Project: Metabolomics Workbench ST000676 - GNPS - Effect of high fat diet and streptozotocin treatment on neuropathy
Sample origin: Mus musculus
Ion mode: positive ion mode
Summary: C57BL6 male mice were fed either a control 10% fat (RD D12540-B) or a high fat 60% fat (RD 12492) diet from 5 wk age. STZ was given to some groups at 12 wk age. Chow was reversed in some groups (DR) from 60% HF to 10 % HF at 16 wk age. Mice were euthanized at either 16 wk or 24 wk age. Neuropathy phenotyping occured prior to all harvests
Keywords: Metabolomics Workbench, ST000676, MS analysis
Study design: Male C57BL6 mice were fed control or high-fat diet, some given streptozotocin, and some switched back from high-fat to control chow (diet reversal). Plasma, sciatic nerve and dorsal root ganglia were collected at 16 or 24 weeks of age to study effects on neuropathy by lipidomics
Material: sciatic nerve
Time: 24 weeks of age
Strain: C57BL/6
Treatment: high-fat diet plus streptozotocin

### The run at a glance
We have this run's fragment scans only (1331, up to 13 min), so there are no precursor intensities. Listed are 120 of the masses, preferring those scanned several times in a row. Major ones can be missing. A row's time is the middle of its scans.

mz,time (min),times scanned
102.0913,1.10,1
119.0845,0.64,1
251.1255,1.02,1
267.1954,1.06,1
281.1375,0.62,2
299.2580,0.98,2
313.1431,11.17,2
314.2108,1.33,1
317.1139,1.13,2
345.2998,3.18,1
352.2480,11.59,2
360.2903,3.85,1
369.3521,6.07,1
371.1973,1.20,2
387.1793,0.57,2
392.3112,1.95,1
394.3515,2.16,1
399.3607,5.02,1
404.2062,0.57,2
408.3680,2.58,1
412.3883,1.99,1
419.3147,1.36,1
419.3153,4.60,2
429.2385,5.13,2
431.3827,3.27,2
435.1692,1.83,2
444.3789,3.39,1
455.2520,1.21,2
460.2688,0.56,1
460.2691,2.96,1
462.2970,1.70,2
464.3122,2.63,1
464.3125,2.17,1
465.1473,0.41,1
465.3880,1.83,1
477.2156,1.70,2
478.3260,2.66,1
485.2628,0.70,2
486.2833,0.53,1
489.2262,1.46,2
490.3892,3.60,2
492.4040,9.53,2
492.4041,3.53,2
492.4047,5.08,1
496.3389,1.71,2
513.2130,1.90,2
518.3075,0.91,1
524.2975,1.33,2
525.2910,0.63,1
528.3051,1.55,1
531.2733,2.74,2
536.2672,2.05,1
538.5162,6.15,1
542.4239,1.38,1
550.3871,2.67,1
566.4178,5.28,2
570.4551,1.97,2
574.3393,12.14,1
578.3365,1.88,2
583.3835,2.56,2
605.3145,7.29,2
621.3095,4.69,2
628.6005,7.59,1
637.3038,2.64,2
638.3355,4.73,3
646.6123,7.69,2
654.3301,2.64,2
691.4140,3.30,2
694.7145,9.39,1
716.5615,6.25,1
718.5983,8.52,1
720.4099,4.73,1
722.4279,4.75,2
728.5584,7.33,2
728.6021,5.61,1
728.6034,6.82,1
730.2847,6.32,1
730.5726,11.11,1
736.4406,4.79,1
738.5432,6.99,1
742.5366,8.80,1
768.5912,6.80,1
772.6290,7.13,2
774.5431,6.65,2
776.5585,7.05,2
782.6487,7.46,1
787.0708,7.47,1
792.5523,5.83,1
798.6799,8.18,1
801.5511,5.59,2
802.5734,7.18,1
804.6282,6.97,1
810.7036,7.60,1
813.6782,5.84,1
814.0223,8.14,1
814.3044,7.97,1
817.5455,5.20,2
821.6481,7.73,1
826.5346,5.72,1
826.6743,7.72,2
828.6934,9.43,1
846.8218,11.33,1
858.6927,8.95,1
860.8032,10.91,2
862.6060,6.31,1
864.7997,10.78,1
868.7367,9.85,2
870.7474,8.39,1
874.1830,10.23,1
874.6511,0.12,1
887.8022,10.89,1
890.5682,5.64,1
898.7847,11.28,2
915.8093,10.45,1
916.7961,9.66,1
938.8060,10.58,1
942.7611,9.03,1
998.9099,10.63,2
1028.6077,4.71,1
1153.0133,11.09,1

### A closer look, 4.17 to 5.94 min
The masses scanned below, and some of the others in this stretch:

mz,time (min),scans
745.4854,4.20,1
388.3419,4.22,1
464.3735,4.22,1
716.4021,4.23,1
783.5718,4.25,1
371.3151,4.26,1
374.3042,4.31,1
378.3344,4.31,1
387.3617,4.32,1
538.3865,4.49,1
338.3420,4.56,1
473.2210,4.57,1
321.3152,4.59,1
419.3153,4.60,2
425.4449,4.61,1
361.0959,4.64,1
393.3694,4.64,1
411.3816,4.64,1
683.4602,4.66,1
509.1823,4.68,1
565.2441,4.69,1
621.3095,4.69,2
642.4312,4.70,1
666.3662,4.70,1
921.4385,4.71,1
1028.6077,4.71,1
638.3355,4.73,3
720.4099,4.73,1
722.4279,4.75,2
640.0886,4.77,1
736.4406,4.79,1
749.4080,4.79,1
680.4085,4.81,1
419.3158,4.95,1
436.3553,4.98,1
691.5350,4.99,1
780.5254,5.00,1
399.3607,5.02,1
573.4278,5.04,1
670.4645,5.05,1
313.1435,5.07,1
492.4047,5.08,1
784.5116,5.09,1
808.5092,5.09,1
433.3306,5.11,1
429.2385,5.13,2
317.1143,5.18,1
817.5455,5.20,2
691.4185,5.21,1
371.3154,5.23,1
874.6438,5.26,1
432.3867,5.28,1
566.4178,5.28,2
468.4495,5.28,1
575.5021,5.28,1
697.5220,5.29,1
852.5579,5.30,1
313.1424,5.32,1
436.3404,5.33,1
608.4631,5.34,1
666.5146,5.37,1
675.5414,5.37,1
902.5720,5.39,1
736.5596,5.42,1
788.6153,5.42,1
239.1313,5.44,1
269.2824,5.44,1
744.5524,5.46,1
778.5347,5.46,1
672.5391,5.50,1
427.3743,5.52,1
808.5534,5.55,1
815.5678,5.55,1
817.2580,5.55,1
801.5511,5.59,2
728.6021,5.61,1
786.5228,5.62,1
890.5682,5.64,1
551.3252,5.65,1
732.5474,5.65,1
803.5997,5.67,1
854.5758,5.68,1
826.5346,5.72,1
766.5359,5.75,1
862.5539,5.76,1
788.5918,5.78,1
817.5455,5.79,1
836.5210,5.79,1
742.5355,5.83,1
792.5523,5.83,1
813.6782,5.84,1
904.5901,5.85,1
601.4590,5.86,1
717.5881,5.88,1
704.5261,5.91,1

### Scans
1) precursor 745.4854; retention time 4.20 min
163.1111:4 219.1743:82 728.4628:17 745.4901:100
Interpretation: Tentatively CC(C)(C)c1cc(Cn2c(=O)n(Cc3cc(C(C)(C)C)c(O)c(C(C)(C)C)c3)c(=O)n(Cc3cc(C(C)(C)C)c(O)c(C(C)(C)C)c3)c2=O)ccc1O (C44H61N3O6, [M+NH4]+).
Fragment ions:
  m/z 745.4901 precursor
  m/z 728.4628 C44H62N3O6+ loss of NH3
  m/z 219.1743 C15H23O+
  m/z 163.1111 C11H15O+
Candidates for C44H61N3O6 [M+NH4]+, with the chance of each:
  CC(C)(C)c1cc(Cn2c(=O)n(Cc3cc(C(C)(C)C)c(O)c(C(C)(C)C)c3)c(=O)n(Cc3cc(C(C)(C)C)c(O)c(C(C)(C)C)c3)c2=O)ccc1O (67%)
  something else (33%)

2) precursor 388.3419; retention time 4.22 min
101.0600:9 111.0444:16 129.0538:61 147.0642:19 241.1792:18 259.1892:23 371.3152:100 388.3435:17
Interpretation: Composition C22H46NO4+; not identified further. Class: Fatty Acyls.
Fragment ions:
  m/z 388.3435 precursor
  m/z 371.3152 C22H43O4+ loss of NH3
  m/z 259.1892 C14H27O4+
  m/z 147.0642 C6H11O4+
  m/z 129.0538 C6H9O3+
  m/z 111.0444 C6H7O2+
  m/z 101.0600 C5H9O2+

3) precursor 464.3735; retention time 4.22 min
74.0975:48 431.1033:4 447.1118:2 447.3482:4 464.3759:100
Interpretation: Ion formula probably C28H50NO4+. This scan alone may not settle the call.

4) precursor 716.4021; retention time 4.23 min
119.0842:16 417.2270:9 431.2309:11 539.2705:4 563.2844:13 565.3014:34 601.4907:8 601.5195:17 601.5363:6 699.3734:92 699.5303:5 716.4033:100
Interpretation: Candidate ion formulas, none certain: C43H55N3NaO5+, score 0.10; C43H53F3N3O3+, score 0.09. Neutral losses: NH3 to 699.3734.

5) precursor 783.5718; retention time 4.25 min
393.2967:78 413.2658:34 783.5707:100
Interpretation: Ion C46H80NaO8+, likely [M+Na]+ of C46H80O8; structure open.
Fragment ions:
  m/z 783.5707 precursor
  m/z 393.2967 C22H42NaO4+

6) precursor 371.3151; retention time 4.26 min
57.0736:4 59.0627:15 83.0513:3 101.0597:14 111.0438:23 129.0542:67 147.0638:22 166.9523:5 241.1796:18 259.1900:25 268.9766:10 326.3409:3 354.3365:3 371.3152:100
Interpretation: Composition C22H43O4+; not identified further. This scan alone may not settle the call.
Fragment ions:
  m/z 371.3152 precursor
  m/z 259.1900 C14H27O4+
  m/z 241.1796 C14H25O3+
  m/z 129.0542 C6H9O3+
  m/z 111.0438 C6H7O2+
  m/z 101.0597 C5H9O2+

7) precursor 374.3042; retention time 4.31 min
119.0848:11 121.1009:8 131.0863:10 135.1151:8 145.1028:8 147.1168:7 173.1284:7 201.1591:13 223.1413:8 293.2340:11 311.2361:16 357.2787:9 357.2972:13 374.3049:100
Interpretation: Ion formula probably C24H40NO2+.

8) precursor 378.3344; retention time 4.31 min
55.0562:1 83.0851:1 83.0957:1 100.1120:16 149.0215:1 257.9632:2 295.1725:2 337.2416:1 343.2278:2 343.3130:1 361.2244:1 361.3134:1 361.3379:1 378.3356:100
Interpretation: Composition C24H44NO2+; not identified further. This scan alone may not settle the call.
Fragment ions:
  m/z 378.3356 precursor
  m/z 100.1120 C6H14N+
  m/z 83.0851 C6H11+

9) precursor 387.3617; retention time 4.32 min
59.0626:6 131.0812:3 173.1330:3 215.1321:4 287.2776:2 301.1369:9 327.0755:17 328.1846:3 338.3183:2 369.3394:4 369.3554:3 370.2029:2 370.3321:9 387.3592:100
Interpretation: Composition C27H47O+; not identified further. This scan alone may not settle the call.

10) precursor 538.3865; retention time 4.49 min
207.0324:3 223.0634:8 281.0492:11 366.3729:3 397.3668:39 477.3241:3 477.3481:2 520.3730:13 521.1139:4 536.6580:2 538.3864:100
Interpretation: Fragments are those of a lysophosphatidylethanolamine. Mass fits LPE 22:0, C27H56NO7P, as [M+H]+.
Fragment ions:
  m/z 538.3864 precursor
  m/z 520.3730 C27H55NO6P+ loss of H2O
  m/z 397.3668 C25H49O3+
  m/z 366.3729 C24H48NO+

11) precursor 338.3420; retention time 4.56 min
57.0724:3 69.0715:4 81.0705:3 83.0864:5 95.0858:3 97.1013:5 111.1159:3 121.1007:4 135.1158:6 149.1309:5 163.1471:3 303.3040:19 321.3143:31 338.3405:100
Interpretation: [M+H]+ of FA 22:1 amide, C22H43NO; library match, given at the level the spectrum supports.
Fragment ions:
  m/z 338.3405 precursor
  m/z 321.3143 C22H41O+ loss of NH3
  m/z 303.3040 C22H39+ loss of H2O + NH3
  m/z 163.1471 C12H19+
  m/z 135.1158 C10H15+
  m/z 121.1007 C9H13+
  m/z 111.1159 C8H15+
  m/z 97.1013 C7H13+
  m/z 95.0858 C7H11+
  m/z 83.0864 C6H11+
  m/z 81.0705 C6H9+

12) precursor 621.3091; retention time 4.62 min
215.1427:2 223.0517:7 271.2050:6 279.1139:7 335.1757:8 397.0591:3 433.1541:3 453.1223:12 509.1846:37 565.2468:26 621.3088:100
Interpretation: Ion C33H51O7P2+, likely [M+H]+ of C33H50O7P2; structure open.
Fragment ions:
  m/z 621.3088 precursor
  m/z 565.2468 C29H43O7P2+ loss of C4H8
  m/z 509.1846 C25H35O7P2+
  m/z 453.1223 C21H27O7P2+
  m/z 433.1541 C19H31O7P2+
  m/z 397.0591 C17H19O7P2+
  m/z 279.1139 C15H20O3P+
  m/z 271.2050 C19H27O+
  m/z 223.0517 C11H12O3P+
  m/z 215.1427 C15H19O+

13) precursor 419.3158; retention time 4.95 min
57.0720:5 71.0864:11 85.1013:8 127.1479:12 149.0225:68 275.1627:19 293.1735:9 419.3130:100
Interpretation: Composition C26H43O4+; not identified further. Class: Benzene and substituted derivatives.
Fragment ions:
  m/z 419.3130 precursor
  m/z 293.1735 C17H25O4+
  m/z 275.1627 C17H23O3+
  m/z 149.0225 C8H5O3+
  m/z 127.1479 C9H19+
  m/z 85.1013 C6H13+
  m/z 71.0864 C5H11+

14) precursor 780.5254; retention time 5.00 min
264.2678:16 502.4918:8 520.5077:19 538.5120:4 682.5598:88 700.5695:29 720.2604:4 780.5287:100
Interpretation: Ion C40H78NO11S+, likely [M+H]+ of C40H77NO11S; structure open.
Fragment ions:
  m/z 780.5287 precursor
  m/z 700.5695 C40H78NO8+ loss of SO3
  m/z 682.5598 C40H76NO7+ loss of H2O4S
  m/z 520.5077 C34H66NO2+
  m/z 264.2678 C18H34N+

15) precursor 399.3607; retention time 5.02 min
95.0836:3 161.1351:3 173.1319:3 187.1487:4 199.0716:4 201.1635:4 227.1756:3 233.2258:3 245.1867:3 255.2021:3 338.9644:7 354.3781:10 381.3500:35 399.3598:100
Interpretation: Composition C28H47O+; not identified further. Class: Steroids and steroid derivatives.
Fragment ions:
  m/z 399.3598 precursor
  m/z 381.3500 C28H45+ loss of H2O
  m/z 233.2258 C17H29+
  m/z 201.1635 C15H21+
  m/z 187.1487 C14H19+
  m/z 173.1319 C13H17+
Candidates for C28H46O [M+H]+, with the chance of each:
  episterol, C=C(CCC(C)C1CCC2C3=CCC4CC(O)CCC4(C)C3CCC21C)C(C)C (26%)
  fecosterol, C=C(CCC(C)C1CCC2C3=C(CCC21C)C1(C)CCC(O)CC1CC3)C(C)C (14%)
  22-Dihydroergocalciferol, C=C1CCC(O)CC1=CC=C1CCCC2(C)C1CCC2C(C)CCC(C)C(C)C (10%)
  C=C(CCC(C)C1CCC2C3=CCC4CCCC(O)C4(C)C3CCC21C)C(C)C (4%)
  something else (46%)

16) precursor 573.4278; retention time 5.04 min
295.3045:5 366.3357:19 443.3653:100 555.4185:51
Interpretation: Ion C31H61N2O5S+, likely [M+H]+ of C31H60N2O5S; structure open.
Fragment ions:
  m/z 555.4185 C31H59N2O4S+ loss of H2O
  m/z 366.3357 C23H44NO2+
Candidates for C31H60N2O5S [M+H]+, with the chance of each:
  CCCCCCCCCCCCCCCCCCCC(=O)SCCNC(=O)CCNC(=O)C(O)C(C)(C)CO (in silico) (21%)
  something else (79%)

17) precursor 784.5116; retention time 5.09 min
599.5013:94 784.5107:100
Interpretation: [M+H]+ of PS 36:4, C42H74NO10P (rule-based lipid annotation).
Fragment ions:
  m/z 784.5107 precursor
  m/z 599.5013 C39H67O4+

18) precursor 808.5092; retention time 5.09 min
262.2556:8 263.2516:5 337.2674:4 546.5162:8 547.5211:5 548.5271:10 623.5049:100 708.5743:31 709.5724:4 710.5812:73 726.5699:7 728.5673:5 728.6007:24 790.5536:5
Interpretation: Fragments are those of a phosphatidylserine. Mass fits PS 38:6, C44H74NO10P, as [M+H]+.

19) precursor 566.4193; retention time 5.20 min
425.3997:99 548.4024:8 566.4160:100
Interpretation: Lipid: LPE 24:0 (C29H60NO7P, [M+H]+).
Fragment ions:
  m/z 566.4160 precursor
  m/z 425.3997 C27H53O3+

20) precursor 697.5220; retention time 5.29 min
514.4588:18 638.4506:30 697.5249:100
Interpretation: Lipid SM 32:1;O2 (C37H75N2O6P, [M+Na]+); chains and positions are not fixed.
Fragment ions:
  m/z 697.5249 precursor
  m/z 638.4506 C34H66NNaO6P+ loss of C3H9N

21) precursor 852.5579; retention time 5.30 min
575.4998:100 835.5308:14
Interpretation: PI 34:2, C43H79O13P, [M+NH4]+; phosphatidylinositol by its class-specific fragments. Only the total of carbons and double bonds is known.
Fragment ions:
  m/z 835.5308 C43H80O13P+ loss of NH3
  m/z 575.4998 C37H67O4+

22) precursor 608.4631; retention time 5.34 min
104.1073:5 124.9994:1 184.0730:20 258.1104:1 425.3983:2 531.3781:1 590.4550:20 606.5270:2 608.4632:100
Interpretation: LPC 24:0, C32H66NO7P, [M+H]+; lysophosphatidylcholine by its class-specific fragments.
Fragment ions:
  m/z 608.4632 precursor
  m/z 590.4550 C32H65NO6P+ loss of H2O
  m/z 531.3781 C29H56O6P+
  m/z 425.3983 C27H53O3+
  m/z 258.1104 C8H21NO6P+
  m/z 184.0730 C5H15NO4P+
  m/z 124.9994 C2H6O4P+
  m/z 104.1073 C5H14NO+

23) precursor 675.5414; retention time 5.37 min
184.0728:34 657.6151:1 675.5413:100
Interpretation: Lipid: SM 32:1;O2 (C37H75N2O6P, [M+H]+). Sum composition; the individual chains are not resolved.
Fragment ions:
  m/z 675.5413 precursor
  m/z 184.0728 C5H15NO4P+

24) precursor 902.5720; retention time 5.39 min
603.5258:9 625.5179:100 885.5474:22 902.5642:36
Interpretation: Fragments are those of a phosphatidylinositol. Mass fits PI 38:5, C47H81O13P, as [M+NH4]+.
Fragment ions:
  m/z 902.5642 precursor
  m/z 885.5474 C47H82O13P+ loss of NH3

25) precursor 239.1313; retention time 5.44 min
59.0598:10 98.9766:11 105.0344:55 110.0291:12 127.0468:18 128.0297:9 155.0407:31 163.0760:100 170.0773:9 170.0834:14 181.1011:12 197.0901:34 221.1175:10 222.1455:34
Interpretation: Small ions: 59.0598 C2H7N2+.

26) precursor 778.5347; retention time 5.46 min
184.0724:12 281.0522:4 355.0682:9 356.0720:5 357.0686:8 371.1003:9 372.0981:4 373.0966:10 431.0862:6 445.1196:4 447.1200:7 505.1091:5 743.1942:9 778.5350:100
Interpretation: Lipid: PC 36:6 (C44H76NO8P, [M+H]+). Sum composition; the individual chains are not resolved.
Fragment ions:
  m/z 778.5350 precursor
  m/z 372.0981 C19H19NO5P+
  m/z 184.0724 C5H15NO4P+

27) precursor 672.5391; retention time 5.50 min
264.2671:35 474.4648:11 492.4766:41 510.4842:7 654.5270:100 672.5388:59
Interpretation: hexosylceramide; HexCer 18:1;O2/14:0; C38H73NO8; [M+H]+.
Fragment ions:
  m/z 672.5388 precursor
  m/z 654.5270 C38H72NO7+ loss of H2O
  m/z 492.4766 C32H62NO2+
  m/z 474.4648 C32H60NO+
  m/z 264.2671 C18H34N+

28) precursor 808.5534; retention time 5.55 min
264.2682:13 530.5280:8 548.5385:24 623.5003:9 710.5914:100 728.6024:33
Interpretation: Ion C42H82NO11S+, likely [M+H]+ of C42H81NO11S; structure open.
Fragment ions:
  m/z 728.6024 C42H82NO8+ loss of SO3
  m/z 710.5914 C42H80NO7+ loss of H2O4S
  m/z 623.5003 C41H67O4+
  m/z 548.5385 C36H70NO2+
  m/z 530.5280 C36H68NO+
  m/z 264.2682 C18H34N+
Candidates for C42H81NO11S [M+H]+, with the chance of each:
  CCCCCCCCCCCCCC=CC(O)C(COC1OC(CO)C(OS(=O)(=O)O)C(O)C1O)NC(=O)CCCCCCCCCCCCCCCCC (23%)
  CCCCCC=CC(O)C(COC1OC(CO)C(O)C(OSOOO)C1O)NC(=O)CCCCCCCCCCCCCCCCCCCCCCCCC (4%)
  something else (73%)

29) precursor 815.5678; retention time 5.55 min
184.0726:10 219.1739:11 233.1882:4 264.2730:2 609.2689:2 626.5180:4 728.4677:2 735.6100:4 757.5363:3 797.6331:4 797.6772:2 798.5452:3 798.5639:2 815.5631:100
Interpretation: Neutral losses: NH3 to 798.5452, SO3 to 735.6100.

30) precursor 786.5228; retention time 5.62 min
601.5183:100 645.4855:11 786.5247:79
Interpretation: phosphatidylserine; PS 36:3; C42H76NO10P; [M+H]+.
Fragment ions:
  m/z 786.5247 precursor
  m/z 645.4855 C36H70O7P+
  m/z 601.5183 C39H69O4+

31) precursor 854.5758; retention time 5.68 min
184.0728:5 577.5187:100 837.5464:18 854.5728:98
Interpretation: Fragments are those of a phosphatidylinositol. Mass fits PI 34:1, C43H81O13P, as [M+NH4]+.
Fragment ions:
  m/z 854.5728 precursor
  m/z 837.5464 C43H82O13P+ loss of NH3
  m/z 577.5187 C37H69O4+

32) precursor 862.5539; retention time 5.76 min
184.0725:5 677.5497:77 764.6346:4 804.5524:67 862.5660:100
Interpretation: PS 42:7, C48H80NO10P, [M+H]+; phosphatidylserine by its class-specific fragments.
Fragment ions:
  m/z 862.5660 precursor
  m/z 804.5524 C46H79NO8P+ loss of C2H2O2

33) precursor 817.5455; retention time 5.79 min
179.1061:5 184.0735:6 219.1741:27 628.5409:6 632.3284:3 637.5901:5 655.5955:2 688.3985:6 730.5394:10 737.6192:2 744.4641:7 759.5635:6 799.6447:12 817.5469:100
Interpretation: Composition C48H73N4O7+; not identified further.
Fragment ions:
  m/z 817.5469 precursor
  m/z 688.3985 C40H54N3O7+
  m/z 632.3284 C36H46N3O7+
  m/z 219.1741 C15H23O+
  m/z 179.1061 C11H15O2+
Candidates for C48H69N3O7 [M+NH4]+, with the chance of each:
  CC(C)(C)c1cc(Cn2c(=O)n(Cc3cc(C(C)(C)C)c(O)c(C(C)(C)C)c3)c(=O)n(Cc3cc(C(C)(C)C)c(O)c(C(C)(C)CO)c3)c2=O)cc(C(C)(C)C)c1O (in silico) (8%)
  CC(C)(C)c1cc(Cn2c(=O)n(Cc3cc(C(C)(C)C)c(O)c(C(C)(C)C)c3)c(=O)n(Cc3cc(C(C)(C)C)c(O)c(C(C)(C)C)c3O)c2=O)cc(C(C)(C)C)c1O (in silico) (6%)
  something else (86%)

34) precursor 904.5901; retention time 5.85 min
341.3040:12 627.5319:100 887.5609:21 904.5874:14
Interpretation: Lipid: PI 38:4 (C47H83O13P, [M+NH4]+). Only the total of carbons and double bonds is known.
Fragment ions:
  m/z 904.5874 precursor
  m/z 887.5609 C47H84O13P+ loss of NH3
  m/z 627.5319 C41H71O4+
  m/z 341.3040 C21H41O3+

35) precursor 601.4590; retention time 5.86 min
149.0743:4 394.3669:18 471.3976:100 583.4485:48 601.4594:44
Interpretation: Ion C33H65N2O5S+, likely [M+H]+ of C33H64N2O5S; structure open.
Fragment ions:
  m/z 601.4594 precursor
  m/z 583.4485 C33H63N2O4S+ loss of H2O
  m/z 471.3976 C27H55N2O2S+
  m/z 394.3669 C25H48NO2+
  m/z 149.0743 C5H13N2OS+
Candidates for C33H64N2O5S [M+H]+, with the chance of each:
  CCCCCCCCCCCCCCCCCCCCCC(=O)SCCNC(=O)CCNC(=O)C(O)C(C)(C)CO (in silico) (19%)
  something else (81%)

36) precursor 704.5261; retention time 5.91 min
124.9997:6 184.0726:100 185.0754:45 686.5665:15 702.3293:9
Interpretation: Ion C38H75NO8P+, likely [M+H]+ of C38H74NO8P; structure open.
Fragment ions:
  m/z 184.0726 C5H15NO4P+
  m/z 124.9997 C2H6O4P+

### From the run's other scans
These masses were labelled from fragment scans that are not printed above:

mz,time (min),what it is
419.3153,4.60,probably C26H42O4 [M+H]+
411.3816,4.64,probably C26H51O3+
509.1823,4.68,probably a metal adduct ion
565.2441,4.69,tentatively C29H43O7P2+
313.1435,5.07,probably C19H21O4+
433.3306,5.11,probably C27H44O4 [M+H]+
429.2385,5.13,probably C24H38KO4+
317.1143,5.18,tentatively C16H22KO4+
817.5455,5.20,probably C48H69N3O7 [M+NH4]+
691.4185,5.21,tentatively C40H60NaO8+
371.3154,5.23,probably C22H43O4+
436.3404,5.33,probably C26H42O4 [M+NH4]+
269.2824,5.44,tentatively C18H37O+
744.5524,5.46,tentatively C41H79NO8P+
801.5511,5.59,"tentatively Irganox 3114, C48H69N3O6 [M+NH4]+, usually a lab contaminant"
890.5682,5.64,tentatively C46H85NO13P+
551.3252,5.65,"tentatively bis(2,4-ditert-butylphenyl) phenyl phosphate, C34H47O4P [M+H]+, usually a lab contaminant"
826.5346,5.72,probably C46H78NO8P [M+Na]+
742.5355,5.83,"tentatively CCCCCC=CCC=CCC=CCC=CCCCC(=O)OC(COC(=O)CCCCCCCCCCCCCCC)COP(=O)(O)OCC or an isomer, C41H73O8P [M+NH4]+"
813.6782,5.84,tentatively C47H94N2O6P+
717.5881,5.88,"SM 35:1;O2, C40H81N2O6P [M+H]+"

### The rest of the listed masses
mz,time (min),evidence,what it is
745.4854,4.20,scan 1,"tentatively CC(C)(C)c1cc(Cn2c(=O)n(Cc3cc(C(C)(C)C)c(O)c(C(C)(C)C)c3)c(=O)n(Cc3cc(C(C)(C)C)c(O)c(C(C)(C)C)c3)c2=O)ccc1O, C44H61N3O6 [M+NH4]+, usually a lab contaminant"
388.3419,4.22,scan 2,C22H46NO4+
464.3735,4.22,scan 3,tentatively C28H50NO4+
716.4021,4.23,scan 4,unlabelled
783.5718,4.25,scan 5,probably C46H80O8 [M+Na]+
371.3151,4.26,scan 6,probably C22H43O4+
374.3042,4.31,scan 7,tentatively C24H40NO2+
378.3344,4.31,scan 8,probably C24H44NO2+
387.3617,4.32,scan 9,probably C27H47O+
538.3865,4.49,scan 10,"LPE 22:0, C27H56NO7P [M+H]+"
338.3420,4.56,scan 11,"putatively FA 22:1 amide, C22H43NO [M+H]+, usually a lab contaminant"
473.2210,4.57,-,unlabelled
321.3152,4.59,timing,"probably [M+H-NH3]+ of the molecule that gives 338.3420 (putatively FA 22:1 amide), usually a lab contaminant"
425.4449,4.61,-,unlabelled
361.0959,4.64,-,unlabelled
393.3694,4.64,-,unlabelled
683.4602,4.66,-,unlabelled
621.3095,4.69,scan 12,probably C33H50O7P2 [M+H]+
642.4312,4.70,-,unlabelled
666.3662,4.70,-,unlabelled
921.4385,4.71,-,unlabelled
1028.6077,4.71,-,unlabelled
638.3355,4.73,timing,probably [M+NH4]+ of the molecule that gives 621.3095 (C33H50O7P2)
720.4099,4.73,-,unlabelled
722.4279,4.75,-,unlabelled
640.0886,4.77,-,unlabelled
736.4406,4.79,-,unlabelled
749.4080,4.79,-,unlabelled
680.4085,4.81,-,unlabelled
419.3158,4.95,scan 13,C26H43O4+
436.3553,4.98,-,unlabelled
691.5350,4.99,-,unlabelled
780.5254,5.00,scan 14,probably C40H77NO11S [M+H]+
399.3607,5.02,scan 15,C28H47O+
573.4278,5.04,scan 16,probably C31H60N2O5S [M+H]+
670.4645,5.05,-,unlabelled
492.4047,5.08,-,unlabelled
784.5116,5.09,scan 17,"PS 36:4, C42H74NO10P [M+H]+"
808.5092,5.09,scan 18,"PS 38:6, C44H74NO10P [M+H]+"
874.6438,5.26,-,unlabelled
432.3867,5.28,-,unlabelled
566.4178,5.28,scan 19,"LPE 24:0, C29H60NO7P [M+H]+"
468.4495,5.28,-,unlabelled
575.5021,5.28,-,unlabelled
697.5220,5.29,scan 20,"SM 32:1;O2, C37H75N2O6P [M+Na]+"
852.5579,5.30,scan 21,"PI 34:2, C43H79O13P [M+NH4]+"
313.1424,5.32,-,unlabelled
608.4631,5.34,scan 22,"LPC 24:0, C32H66NO7P [M+H]+"
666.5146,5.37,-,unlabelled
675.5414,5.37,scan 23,"SM 32:1;O2, C37H75N2O6P [M+H]+"
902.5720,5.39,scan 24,"PI 38:5, C47H81O13P [M+NH4]+"
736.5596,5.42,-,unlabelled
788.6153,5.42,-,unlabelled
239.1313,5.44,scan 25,unlabelled
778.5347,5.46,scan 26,"PC 36:6, C44H76NO8P [M+H]+"
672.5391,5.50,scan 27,"HexCer 18:1;O2/14:0, C38H73NO8 [M+H]+"
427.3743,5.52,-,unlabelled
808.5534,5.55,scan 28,probably C42H81NO11S [M+H]+
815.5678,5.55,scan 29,unlabelled
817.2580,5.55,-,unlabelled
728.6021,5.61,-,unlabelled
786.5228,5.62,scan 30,"PS 36:3, C42H76NO10P [M+H]+"
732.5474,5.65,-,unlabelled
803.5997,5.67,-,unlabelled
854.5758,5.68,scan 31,"PI 34:1, C43H81O13P [M+NH4]+"
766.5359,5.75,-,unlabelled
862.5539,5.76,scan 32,"PS 42:7, C48H80NO10P [M+H]+"
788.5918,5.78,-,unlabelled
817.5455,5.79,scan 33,C48H73N4O7+
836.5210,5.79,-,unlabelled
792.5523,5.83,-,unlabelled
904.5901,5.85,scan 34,"PI 38:4, C47H83O13P [M+NH4]+"
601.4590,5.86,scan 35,probably C33H64N2O5S [M+H]+
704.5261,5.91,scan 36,probably C38H74NO8P [M+H]+

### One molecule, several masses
- At 4.56 min, 2 masses probably come from one molecule, putatively FA 22:1 amide (C22H43NO), usually a lab contaminant: 338.3420 [M+H]+ and 321.3152 [M+H-NH3]+.
- At 4.69 min, 2 masses probably come from one molecule, C33H50O7P2: 621.3095 [M+H]+ and 638.3355 [M+NH4]+.